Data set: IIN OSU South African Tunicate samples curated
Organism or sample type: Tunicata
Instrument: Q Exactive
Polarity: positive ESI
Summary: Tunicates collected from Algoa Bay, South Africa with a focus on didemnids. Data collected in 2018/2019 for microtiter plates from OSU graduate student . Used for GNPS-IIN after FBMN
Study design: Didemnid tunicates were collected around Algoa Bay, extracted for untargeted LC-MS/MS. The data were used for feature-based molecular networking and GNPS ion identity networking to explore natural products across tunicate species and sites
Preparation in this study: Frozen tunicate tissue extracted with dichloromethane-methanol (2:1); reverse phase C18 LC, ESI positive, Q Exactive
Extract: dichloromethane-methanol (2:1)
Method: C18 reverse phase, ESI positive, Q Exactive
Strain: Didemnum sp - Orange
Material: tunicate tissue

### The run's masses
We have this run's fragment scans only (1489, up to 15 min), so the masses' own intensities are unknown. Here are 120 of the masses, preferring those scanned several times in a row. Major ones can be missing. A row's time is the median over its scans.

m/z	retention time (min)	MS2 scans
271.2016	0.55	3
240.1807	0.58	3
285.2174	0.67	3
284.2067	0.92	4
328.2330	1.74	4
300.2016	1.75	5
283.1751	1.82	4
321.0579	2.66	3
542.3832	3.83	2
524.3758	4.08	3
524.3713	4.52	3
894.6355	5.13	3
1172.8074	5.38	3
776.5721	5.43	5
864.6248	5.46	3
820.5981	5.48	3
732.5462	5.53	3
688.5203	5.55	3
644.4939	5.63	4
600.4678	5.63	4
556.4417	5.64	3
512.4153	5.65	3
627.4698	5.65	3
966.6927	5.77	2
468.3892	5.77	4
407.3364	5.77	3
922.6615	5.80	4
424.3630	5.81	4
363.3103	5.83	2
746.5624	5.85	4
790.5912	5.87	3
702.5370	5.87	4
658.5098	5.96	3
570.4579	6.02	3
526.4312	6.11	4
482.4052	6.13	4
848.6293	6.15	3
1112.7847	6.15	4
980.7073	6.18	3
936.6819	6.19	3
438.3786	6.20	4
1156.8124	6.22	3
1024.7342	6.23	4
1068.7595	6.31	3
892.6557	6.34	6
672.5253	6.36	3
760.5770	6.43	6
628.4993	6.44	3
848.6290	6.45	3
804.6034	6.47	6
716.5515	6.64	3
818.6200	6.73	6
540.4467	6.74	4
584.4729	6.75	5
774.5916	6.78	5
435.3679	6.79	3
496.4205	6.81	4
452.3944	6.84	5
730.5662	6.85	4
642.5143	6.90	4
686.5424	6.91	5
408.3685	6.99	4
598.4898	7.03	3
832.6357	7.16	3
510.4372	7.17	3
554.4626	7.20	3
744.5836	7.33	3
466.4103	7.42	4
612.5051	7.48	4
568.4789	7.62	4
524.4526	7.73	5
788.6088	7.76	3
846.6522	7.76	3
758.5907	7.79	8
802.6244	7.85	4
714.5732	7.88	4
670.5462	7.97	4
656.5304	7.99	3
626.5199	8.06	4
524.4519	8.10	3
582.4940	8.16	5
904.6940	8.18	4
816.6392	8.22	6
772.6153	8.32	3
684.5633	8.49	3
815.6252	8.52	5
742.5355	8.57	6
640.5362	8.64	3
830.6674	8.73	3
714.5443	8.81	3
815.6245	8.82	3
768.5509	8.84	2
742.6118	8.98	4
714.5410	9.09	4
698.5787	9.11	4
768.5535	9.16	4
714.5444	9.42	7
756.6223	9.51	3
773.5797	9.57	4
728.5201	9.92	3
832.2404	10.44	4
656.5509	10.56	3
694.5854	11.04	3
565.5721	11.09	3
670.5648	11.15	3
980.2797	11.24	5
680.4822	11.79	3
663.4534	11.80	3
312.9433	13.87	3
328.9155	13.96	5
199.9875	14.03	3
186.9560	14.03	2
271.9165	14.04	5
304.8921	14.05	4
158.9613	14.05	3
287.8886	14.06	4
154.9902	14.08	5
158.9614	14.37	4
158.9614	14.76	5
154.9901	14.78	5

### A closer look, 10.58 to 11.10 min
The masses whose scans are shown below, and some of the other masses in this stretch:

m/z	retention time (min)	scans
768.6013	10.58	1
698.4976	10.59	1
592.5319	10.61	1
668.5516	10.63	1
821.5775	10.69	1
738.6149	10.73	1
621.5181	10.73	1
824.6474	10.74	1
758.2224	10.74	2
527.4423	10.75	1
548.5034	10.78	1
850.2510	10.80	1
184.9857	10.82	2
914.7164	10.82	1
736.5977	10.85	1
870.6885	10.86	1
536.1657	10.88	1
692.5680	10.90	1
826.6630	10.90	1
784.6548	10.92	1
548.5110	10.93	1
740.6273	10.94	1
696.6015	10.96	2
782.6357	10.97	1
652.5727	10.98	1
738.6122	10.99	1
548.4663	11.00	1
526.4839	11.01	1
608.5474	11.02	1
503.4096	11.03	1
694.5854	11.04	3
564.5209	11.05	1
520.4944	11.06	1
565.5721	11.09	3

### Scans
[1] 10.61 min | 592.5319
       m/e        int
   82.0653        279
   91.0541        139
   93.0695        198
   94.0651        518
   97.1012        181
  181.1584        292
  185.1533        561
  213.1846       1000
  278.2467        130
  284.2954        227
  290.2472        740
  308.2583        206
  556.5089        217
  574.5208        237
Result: Neutral losses: H2O to 574.5208, 2 H2O to 556.5089. Candidate ion formulas, none certain: C37H70NO4+, score 0.87. Under C37H70NO4+: fragment formulas: 574.5208 C37H68NO3+, 556.5089 C37H66NO2+, 308.2583 C19H34NO2+, 290.2472 C19H32NO+, 284.2954 C18H38NO+, 278.2467 C18H32NO+, 213.1846 C13H25O2+, 185.1533 C11H21O2+, 181.1584 C12H21O+, 97.1012 C7H13+, 94.0651 C6H8N+, 93.0695 C7H9+, 91.0541 C7H7+, 82.0653 C5H8N+.

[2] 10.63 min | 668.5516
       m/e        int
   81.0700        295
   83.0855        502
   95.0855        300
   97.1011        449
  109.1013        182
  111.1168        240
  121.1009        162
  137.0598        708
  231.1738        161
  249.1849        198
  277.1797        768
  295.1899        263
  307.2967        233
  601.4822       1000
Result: Low-mass fragments fit 121.1009 C9H13+, 111.1168 C8H15+, 109.1013 C8H13+, 97.1011 C7H13+, 95.0855 C7H11+, 83.0855 C6H11+, 81.0700 C6H9+.

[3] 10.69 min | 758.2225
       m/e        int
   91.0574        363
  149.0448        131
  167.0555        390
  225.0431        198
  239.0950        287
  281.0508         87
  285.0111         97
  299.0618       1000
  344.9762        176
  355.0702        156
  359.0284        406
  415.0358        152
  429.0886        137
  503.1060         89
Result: Likely siloxane background ion. Confidence 0.95.

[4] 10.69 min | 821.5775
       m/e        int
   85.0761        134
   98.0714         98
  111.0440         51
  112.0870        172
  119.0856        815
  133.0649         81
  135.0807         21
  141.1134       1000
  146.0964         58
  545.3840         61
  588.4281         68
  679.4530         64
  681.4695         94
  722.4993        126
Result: Low-mass fragments fit 146.0964 C10H12N+, 141.1134 C6H13N4+, 119.0856 C9H11+, 112.0870 C5H10N3+, 111.0440 C6H7O2+, 98.0714 C4H8N3+, 85.0761 C4H9N2+.

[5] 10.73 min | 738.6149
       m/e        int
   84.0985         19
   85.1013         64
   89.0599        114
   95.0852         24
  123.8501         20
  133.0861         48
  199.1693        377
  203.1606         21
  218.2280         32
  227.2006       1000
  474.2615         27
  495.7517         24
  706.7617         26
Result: Low-mass fragments fit 89.0599 C4H9O2+, 85.1013 C6H13+.

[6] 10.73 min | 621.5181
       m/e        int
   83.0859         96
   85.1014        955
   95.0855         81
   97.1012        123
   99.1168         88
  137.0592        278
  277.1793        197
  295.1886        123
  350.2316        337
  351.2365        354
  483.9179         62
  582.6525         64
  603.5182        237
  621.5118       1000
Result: Low-mass fragments fit 99.1168 C7H15+, 97.1012 C7H13+, 95.0855 C7H11+, 85.1014 C6H13+, 83.0859 C6H11+.

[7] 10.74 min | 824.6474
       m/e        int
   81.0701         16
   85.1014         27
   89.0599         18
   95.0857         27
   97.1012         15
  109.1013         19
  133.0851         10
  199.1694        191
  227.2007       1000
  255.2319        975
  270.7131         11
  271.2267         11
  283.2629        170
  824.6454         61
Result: Ion formula probably C44H90NO12+. Confidence 0.66.
Peak formulas, by exact mass: 199.1694 = C12H23O2+; 227.2007 = C14H27O2+; 255.2319 = C16H31O2+; 283.2629 = C18H35O2+; 824.6454 = C44H90NO12+ precursor
Chance of each structure for C44H86O12 [M+NH4]+: CCCCCCCCCCCCCC(=O)OCCOCCOCCOCCOCCOCCOCCOCCOCCOC(=O)CCCCCCCCCCC (in silico) 22%; none of these 78%

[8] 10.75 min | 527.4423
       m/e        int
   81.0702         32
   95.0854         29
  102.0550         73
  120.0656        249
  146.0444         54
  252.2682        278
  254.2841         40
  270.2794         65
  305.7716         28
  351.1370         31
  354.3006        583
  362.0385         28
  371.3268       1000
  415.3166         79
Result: Ion formula probably C30H59N2O5+. Confidence 0.86.
Peak formulas, by exact mass: 102.0550 = C4H8NO2+; 120.0656 = C4H10NO3+; 146.0444 = C5H8NO4+; 252.2682 = C17H34N+; 254.2841 = C17H36N+; 270.2794 = C17H36NO+; 354.3006 = C21H40NO3+; 371.3268 = C21H43N2O3+; 415.3166 = C22H43N2O5+

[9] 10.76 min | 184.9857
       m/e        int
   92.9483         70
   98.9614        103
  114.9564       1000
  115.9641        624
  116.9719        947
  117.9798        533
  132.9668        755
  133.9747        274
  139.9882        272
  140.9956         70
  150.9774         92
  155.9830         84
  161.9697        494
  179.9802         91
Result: Likely inorganic or metal-containing ion. Confidence 0.80.

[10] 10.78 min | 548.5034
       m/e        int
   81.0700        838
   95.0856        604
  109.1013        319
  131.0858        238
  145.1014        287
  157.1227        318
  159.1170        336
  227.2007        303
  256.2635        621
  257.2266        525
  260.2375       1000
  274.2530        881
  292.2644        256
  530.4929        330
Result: A weak lead: Cer 35:3;O2, C35H65NO3, [M+H]+. Confidence 0.82.
Peak formulas, by exact mass: 81.0700 = C6H9+; 95.0856 = C7H11+; 109.1013 = C8H13+; 131.0858 = C10H11+; 145.1014 = C11H13+; 157.1227 = C9H17O2+; 159.1170 = C12H15+; 227.2007 = C14H27O2+; 256.2635 = C16H34NO+; 257.2266 = C19H29+; 260.2375 = C18H30N+; 274.2530 = C19H32N+; 292.2644 = C19H34NO+; 530.4929 = C35H64NO2+

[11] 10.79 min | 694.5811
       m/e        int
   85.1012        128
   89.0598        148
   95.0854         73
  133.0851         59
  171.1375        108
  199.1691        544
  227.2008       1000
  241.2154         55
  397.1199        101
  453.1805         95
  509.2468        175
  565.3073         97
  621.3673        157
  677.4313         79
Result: Candidate ion formulas, none certain: C38H80NO9+, score 0.66. Under C38H80NO9+: fragments: 241.2154 C15H29O2+, 227.2008 C14H27O2+, 199.1691 C12H23O2+, 171.1375 C10H19O2+, 95.0854 C7H11+, 85.1012 C6H13+.

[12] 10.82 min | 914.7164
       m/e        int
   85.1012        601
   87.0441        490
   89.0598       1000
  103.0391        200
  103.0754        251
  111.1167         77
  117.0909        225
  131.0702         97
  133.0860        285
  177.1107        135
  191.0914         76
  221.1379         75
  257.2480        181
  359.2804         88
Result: Low-mass fragments fit 131.0702 C6H11O3+, 117.0909 C6H13O2+, 111.1167 C8H15+, 103.0754 C5H11O2+, 103.0391 C4H7O3+, 89.0598 C4H9O2+, 87.0441 C4H7O2+, 85.1012 C6H13+. Commonly read as 89.0598 (polyethylene glycol unit), though other structures fit.

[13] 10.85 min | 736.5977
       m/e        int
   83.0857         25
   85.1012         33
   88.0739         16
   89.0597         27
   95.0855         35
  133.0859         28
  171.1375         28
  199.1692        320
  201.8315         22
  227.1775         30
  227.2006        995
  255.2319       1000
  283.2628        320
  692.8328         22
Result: C40H82NO10+; most likely C40H78O10 as [M+NH4]+. No structure assigned. Confidence 0.93.
Peak formulas, by exact mass: 199.1692 = C12H23O2+; 227.2006 = C14H27O2+; 255.2319 = C16H31O2+; 283.2628 = C18H35O2+
Chance of each structure for C40H78O10 [M+NH4]+: CCCCCCCCCCCCCC(=O)OCCOCCOCCOCCOCCOCCOCCOC(=O)CCCCCCCCCCC (in silico) 19%; none of these 81%

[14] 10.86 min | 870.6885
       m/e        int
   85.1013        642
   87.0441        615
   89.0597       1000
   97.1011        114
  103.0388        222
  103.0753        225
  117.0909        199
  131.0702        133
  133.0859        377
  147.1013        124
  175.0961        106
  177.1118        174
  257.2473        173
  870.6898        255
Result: Low-mass fragments fit 131.0702 C6H11O3+, 117.0909 C6H13O2+, 103.0753 C5H11O2+, 103.0388 C4H7O3+, 97.1011 C7H13+, 89.0597 C4H9O2+, 87.0441 C4H7O2+, 85.1013 C6H13+. Commonly read as 89.0597 (polyethylene glycol unit), though other structures fit.

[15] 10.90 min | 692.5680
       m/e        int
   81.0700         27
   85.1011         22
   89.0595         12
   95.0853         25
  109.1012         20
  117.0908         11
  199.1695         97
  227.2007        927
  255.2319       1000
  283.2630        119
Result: C38H78NO9+; most likely C38H74O9 as [M+NH4]+. No structure assigned. Confidence 0.91.
Peak formulas, by exact mass: 199.1695 = C12H23O2+; 227.2007 = C14H27O2+; 255.2319 = C16H31O2+; 283.2630 = C18H35O2+
Chance of each structure for C38H74O9 [M+NH4]+: CCCCCCCCCCCCCC(=O)OCCOCCOCCOCCOCCOCCOC(=O)CCCCCCCCCCC (in silico) 22%; none of these 78%

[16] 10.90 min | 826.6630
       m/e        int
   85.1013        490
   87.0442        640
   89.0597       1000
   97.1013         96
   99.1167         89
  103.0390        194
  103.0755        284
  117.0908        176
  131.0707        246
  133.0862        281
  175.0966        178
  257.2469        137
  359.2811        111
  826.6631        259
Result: Low-mass fragments fit 131.0707 C6H11O3+, 103.0755 C5H11O2+, 103.0390 C4H7O3+, 99.1167 C7H15+, 97.1013 C7H13+, 89.0597 C4H9O2+, 87.0442 C4H7O2+, 85.1013 C6H13+. Commonly read as 89.0597 (polyethylene glycol unit), though other structures fit.

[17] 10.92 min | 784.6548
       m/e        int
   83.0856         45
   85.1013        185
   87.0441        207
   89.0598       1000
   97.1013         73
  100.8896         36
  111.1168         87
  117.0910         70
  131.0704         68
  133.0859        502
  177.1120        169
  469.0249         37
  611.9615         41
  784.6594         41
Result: C42H90NO11+; most likely C42H86O11 as [M+NH4]+. No structure assigned. Confidence 0.88.
Peak formulas, by exact mass: 83.0856 = C6H11+; 85.1013 = C6H13+; 87.0441 = C4H7O2+; 97.1013 = C7H13+; 111.1168 = C8H15+; 117.0910 = C6H13O2+; 131.0704 = C6H11O3+; 784.6594 = C42H90NO11+ precursor

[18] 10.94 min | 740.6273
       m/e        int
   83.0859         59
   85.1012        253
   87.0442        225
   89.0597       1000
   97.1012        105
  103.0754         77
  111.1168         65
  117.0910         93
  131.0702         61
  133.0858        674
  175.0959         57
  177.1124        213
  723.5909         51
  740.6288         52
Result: C40H86NO10+; most likely C40H82O10 as [M+NH4]+. No structure assigned. Confidence 0.87.
Peak formulas, by exact mass: 83.0859 = C6H11+; 85.1012 = C6H13+; 87.0442 = C4H7O2+; 97.1012 = C7H13+; 103.0754 = C5H11O2+; 111.1168 = C8H15+; 117.0910 = C6H13O2+; 131.0702 = C6H11O3+; 175.0959 = C8H15O4+; 740.6288 = C40H86NO10+ precursor
Chance of each structure for C40H82O10 [M+NH4]+: CCCCCCCCCCCCCCCCCCCCCCOCCOCCOCCOCCOCCOCCOCCOCCOCCO (in silico) 16%; none of these 84%

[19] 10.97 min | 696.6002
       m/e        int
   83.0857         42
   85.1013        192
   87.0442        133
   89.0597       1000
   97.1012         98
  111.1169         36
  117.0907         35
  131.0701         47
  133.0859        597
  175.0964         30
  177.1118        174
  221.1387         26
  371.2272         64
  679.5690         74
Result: C38H82NO9+; most likely C38H78O9 as [M+NH4]+. No structure assigned. Confidence 0.93. Class: Organooxygen compounds.
Peak formulas, by exact mass: 83.0857 = C6H11+; 85.1013 = C6H13+; 87.0442 = C4H7O2+; 97.1012 = C7H13+; 131.0701 = C6H11O3+; 371.2272 = C16H35O9+; 679.5690 = C38H79O9+
Chance of each structure for C38H78O9 [M+NH4]+: CCCCCCCCCCCCCCCCCCCCCCOCCOCCOCCOCCOCCOCCOCCOCCO (in silico) 18%; none of these 82%

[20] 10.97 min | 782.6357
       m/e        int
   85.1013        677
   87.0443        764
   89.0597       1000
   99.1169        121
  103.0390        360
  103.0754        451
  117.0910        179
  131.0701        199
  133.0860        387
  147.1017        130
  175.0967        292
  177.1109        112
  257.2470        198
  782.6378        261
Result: Low-mass fragments fit 147.1017 C7H15O3+, 117.0910 C6H13O2+, 103.0754 C5H11O2+, 103.0390 C4H7O3+, 99.1169 C7H15+, 89.0597 C4H9O2+, 87.0443 C4H7O2+, 85.1013 C6H13+. Commonly read as 89.0597 (polyethylene glycol unit), though other structures fit.

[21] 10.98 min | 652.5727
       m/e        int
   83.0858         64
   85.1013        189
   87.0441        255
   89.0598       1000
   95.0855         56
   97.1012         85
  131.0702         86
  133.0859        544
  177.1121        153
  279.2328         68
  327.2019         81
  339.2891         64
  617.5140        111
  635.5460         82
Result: C36H78NO8+; most likely C36H74O8 as [M+NH4]+. No structure assigned. Confidence 0.90.
Peak formulas, by exact mass: 83.0858 = C6H11+; 85.1013 = C6H13+; 87.0441 = C4H7O2+; 95.0855 = C7H11+; 97.1012 = C7H13+; 131.0702 = C6H11O3+; 279.2328 = C18H31O2+; 327.2019 = C14H31O8+; 339.2891 = C21H39O3+; 635.5460 = C36H75O8+
Chance of each structure for C36H74O8 [M+NH4]+: CCCCCCCCCCCCCCCCCCCCCCOCCOCCOCCOCCOCCOCCOCCO (in silico) 17%; none of these 83%

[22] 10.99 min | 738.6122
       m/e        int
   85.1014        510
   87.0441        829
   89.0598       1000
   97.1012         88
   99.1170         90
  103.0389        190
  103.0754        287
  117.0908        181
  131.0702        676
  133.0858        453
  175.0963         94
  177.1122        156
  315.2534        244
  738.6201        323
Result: Low-mass fragments fit 131.0702 C6H11O3+, 103.0754 C5H11O2+, 103.0389 C4H7O3+, 99.1170 C7H15+, 97.1012 C7H13+, 89.0598 C4H9O2+, 87.0441 C4H7O2+, 85.1014 C6H13+. Commonly read as 89.0598 (polyethylene glycol unit), though other structures fit.

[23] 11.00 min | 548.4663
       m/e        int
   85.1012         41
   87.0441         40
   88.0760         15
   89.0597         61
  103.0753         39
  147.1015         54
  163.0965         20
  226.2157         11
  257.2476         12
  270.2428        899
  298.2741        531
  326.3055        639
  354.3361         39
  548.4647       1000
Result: Composition C32H63NNaO4+; not identified further. Another ion of the same compound would help confirm this. Confidence 0.96.
Peak formulas, by exact mass: 85.1012 = C6H13+; 87.0441 = C4H7O2+; 103.0753 = C5H11O2+; 147.1015 = C7H15O3+; 270.2428 = C16H32NO2+; 298.2741 = C18H36NO2+; 326.3055 = C20H40NO2+; 354.3361 = C22H44NO2+; 548.4647 = C32H63NNaO4+ precursor

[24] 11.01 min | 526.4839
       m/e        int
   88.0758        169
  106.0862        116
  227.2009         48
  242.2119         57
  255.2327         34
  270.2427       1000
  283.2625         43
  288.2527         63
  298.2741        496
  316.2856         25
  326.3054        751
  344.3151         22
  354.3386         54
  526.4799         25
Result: Composition C32H64NO4+; not identified further. Confidence 1.00.
Peak formulas, by exact mass: 88.0758 = C4H10NO+; 106.0862 = C4H12NO2+; 227.2009 = C14H27O2+; 242.2119 = C14H28NO2+; 270.2427 = C16H32NO2+; 283.2625 = C18H35O2+; 288.2527 = C16H34NO3+; 298.2741 = C18H36NO2+; 326.3054 = C20H40NO2+; 526.4799 = C32H64NO4+ precursor

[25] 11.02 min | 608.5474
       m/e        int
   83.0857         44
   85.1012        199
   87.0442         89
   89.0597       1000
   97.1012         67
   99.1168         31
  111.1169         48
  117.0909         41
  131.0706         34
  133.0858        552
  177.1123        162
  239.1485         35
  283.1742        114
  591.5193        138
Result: C34H74NO7+; most likely C34H70O7 as [M+NH4]+. No structure assigned. Confidence 0.89.
Peak formulas, by exact mass: 83.0857 = C6H11+; 85.1012 = C6H13+; 87.0442 = C4H7O2+; 97.1012 = C7H13+; 111.1169 = C8H15+; 117.0909 = C6H13O2+; 283.1742 = C12H27O7+; 591.5193 = C34H71O7+
Chance of each structure for C34H70O7 [M+NH4]+: CCCCCCCCCCCCCCCCCCCCCCOCCOCCOCCOCCOCCOCCO (in silico) 15%; CCCCCCCCCCCCCCCCCCCCCOCC(C)OCCOCCOCCOCCOCCO (in silico) 3%; CCCCCCCCCCCCCCCCCCCCOCC(C)OCC(C)OCCOCCOCCOCCO (in silico) 3%; none of these 79%

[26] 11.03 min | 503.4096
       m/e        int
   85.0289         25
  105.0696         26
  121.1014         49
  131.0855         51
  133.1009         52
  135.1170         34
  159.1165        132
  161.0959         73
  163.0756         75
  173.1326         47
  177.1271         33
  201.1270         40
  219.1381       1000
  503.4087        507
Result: Ion formula probably C32H55O4+. Confidence 0.73.
Peak formulas, by exact mass: 121.1014 = C9H13+; 131.0855 = C10H11+; 159.1165 = C12H15+; 161.0959 = C11H13O+; 163.0756 = C10H11O2+; 173.1326 = C13H17+; 201.1270 = C14H17O+; 219.1381 = C14H19O2+; 503.4087 = C32H55O4+ precursor

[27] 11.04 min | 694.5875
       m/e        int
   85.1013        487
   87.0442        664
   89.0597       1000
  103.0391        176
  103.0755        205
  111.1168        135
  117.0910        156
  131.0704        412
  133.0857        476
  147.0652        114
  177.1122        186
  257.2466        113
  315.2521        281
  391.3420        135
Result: Low-mass fragments fit 131.0704 C6H11O3+, 117.0910 C6H13O2+, 111.1168 C8H15+, 103.0755 C5H11O2+, 103.0391 C4H7O3+, 89.0597 C4H9O2+, 87.0442 C4H7O2+, 85.1013 C6H13+. Commonly read as 89.0597 (polyethylene glycol unit), though other structures fit.

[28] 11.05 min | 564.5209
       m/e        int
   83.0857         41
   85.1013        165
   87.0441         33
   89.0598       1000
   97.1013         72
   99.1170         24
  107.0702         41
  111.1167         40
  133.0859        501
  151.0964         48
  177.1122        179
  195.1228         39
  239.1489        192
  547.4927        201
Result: C32H70NO6+; most likely C32H66O6 as [M+NH4]+. No structure assigned. Confidence 0.94.
Peak formulas, by exact mass: 83.0857 = C6H11+; 85.1013 = C6H13+; 97.1013 = C7H13+; 107.0702 = C4H11O3+; 151.0964 = C6H15O4+; 239.1489 = C10H23O6+; 547.4927 = C32H67O6+
Chance of each structure for C32H66O6 [M+NH4]+: 2-[2-[2-[2-(2-docosoxyethoxy)ethoxy]ethoxy]ethoxy]ethanol, CCCCCCCCCCCCCCCCCCCCCCOCCOCCOCCOCCOCCO 49%; CCCCCCCCCCCCOCCOCCOCCOCCOCCOCCCCCCCCCC 4%; none of these 47%

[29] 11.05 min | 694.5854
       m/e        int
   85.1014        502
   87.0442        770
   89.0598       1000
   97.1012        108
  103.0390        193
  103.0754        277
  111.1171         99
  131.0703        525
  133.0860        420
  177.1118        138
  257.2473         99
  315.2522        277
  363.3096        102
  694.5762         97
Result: Low-mass fragments fit 131.0703 C6H11O3+, 111.1171 C8H15+, 103.0754 C5H11O2+, 103.0390 C4H7O3+, 97.1012 C7H13+, 89.0598 C4H9O2+, 87.0442 C4H7O2+, 85.1014 C6H13+. Commonly read as 89.0598 (polyethylene glycol unit), though other structures fit. Candidate ion formulas, none certain: C38H80NO9+, score 0.17.

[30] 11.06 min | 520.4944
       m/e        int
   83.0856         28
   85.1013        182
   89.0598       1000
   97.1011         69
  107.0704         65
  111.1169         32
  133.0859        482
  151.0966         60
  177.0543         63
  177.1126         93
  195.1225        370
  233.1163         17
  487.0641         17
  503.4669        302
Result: [M+NH4]+ of C30H62O5; a weak lead is 2-[2-[2-(2-docosoxyethoxy)ethoxy]ethoxy]ethanol, CCCCCCCCCCCCCCCCCCCCCCOCCOCCOCCOCCO or something close to it. Confidence 0.56. Class: Organooxygen compounds.
Peak formulas, by exact mass: 85.1013 = C6H13+; 97.1011 = C7H13+; 107.0704 = C4H11O3+; 151.0966 = C6H15O4+; 195.1225 = C8H19O5+; 503.4669 = C30H63O5+

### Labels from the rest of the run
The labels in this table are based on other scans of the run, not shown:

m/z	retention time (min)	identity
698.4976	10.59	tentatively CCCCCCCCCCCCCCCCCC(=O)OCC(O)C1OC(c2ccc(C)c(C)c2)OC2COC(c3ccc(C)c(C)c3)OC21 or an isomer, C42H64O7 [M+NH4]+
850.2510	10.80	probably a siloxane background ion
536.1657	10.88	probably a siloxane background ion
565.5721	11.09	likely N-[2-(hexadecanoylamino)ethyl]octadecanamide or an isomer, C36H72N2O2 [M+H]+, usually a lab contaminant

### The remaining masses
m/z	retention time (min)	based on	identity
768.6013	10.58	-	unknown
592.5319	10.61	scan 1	unknown
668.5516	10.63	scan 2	unknown
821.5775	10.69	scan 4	unknown
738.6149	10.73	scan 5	unknown
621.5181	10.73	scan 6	unknown
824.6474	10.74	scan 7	tentatively C44H90NO12+
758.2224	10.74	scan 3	probably a siloxane background ion
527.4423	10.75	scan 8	tentatively C30H59N2O5+
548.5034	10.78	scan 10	tentatively Cer 35:3;O2, C35H65NO3 [M+H]+
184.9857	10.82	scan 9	probably an inorganic or metal-containing ion
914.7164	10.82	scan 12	unknown
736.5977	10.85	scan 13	probably C40H78O10 [M+NH4]+
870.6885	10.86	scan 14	unknown
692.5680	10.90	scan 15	probably C38H74O9 [M+NH4]+
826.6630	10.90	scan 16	unknown
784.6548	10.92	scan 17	probably C42H86O11 [M+NH4]+, in a PEG-type series, so probably a contaminant
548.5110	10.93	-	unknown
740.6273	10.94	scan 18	probably C40H82O10 [M+NH4]+, in a PEG-type series, so probably a contaminant
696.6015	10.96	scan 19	probably C38H78O9 [M+NH4]+, in a PEG-type series, so probably a contaminant
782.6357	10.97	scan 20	unknown
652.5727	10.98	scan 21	probably C36H74O8 [M+NH4]+, in a PEG-type series, so probably a contaminant
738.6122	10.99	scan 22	unknown
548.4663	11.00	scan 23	probably C32H63NNaO4+
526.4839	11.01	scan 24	C32H64NO4+
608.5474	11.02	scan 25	probably C34H70O7 [M+NH4]+, in a PEG-type series, so probably a contaminant
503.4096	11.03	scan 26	tentatively C32H55O4+
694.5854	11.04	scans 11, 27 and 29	unknown
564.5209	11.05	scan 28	probably C32H66O6 [M+NH4]+, in a PEG-type series, so probably a contaminant
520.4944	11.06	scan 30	tentatively 2-[2-[2-(2-docosoxyethoxy)ethoxy]ethoxy]ethanol or an isomer, C30H62O5 [M+NH4]+, usually a lab contaminant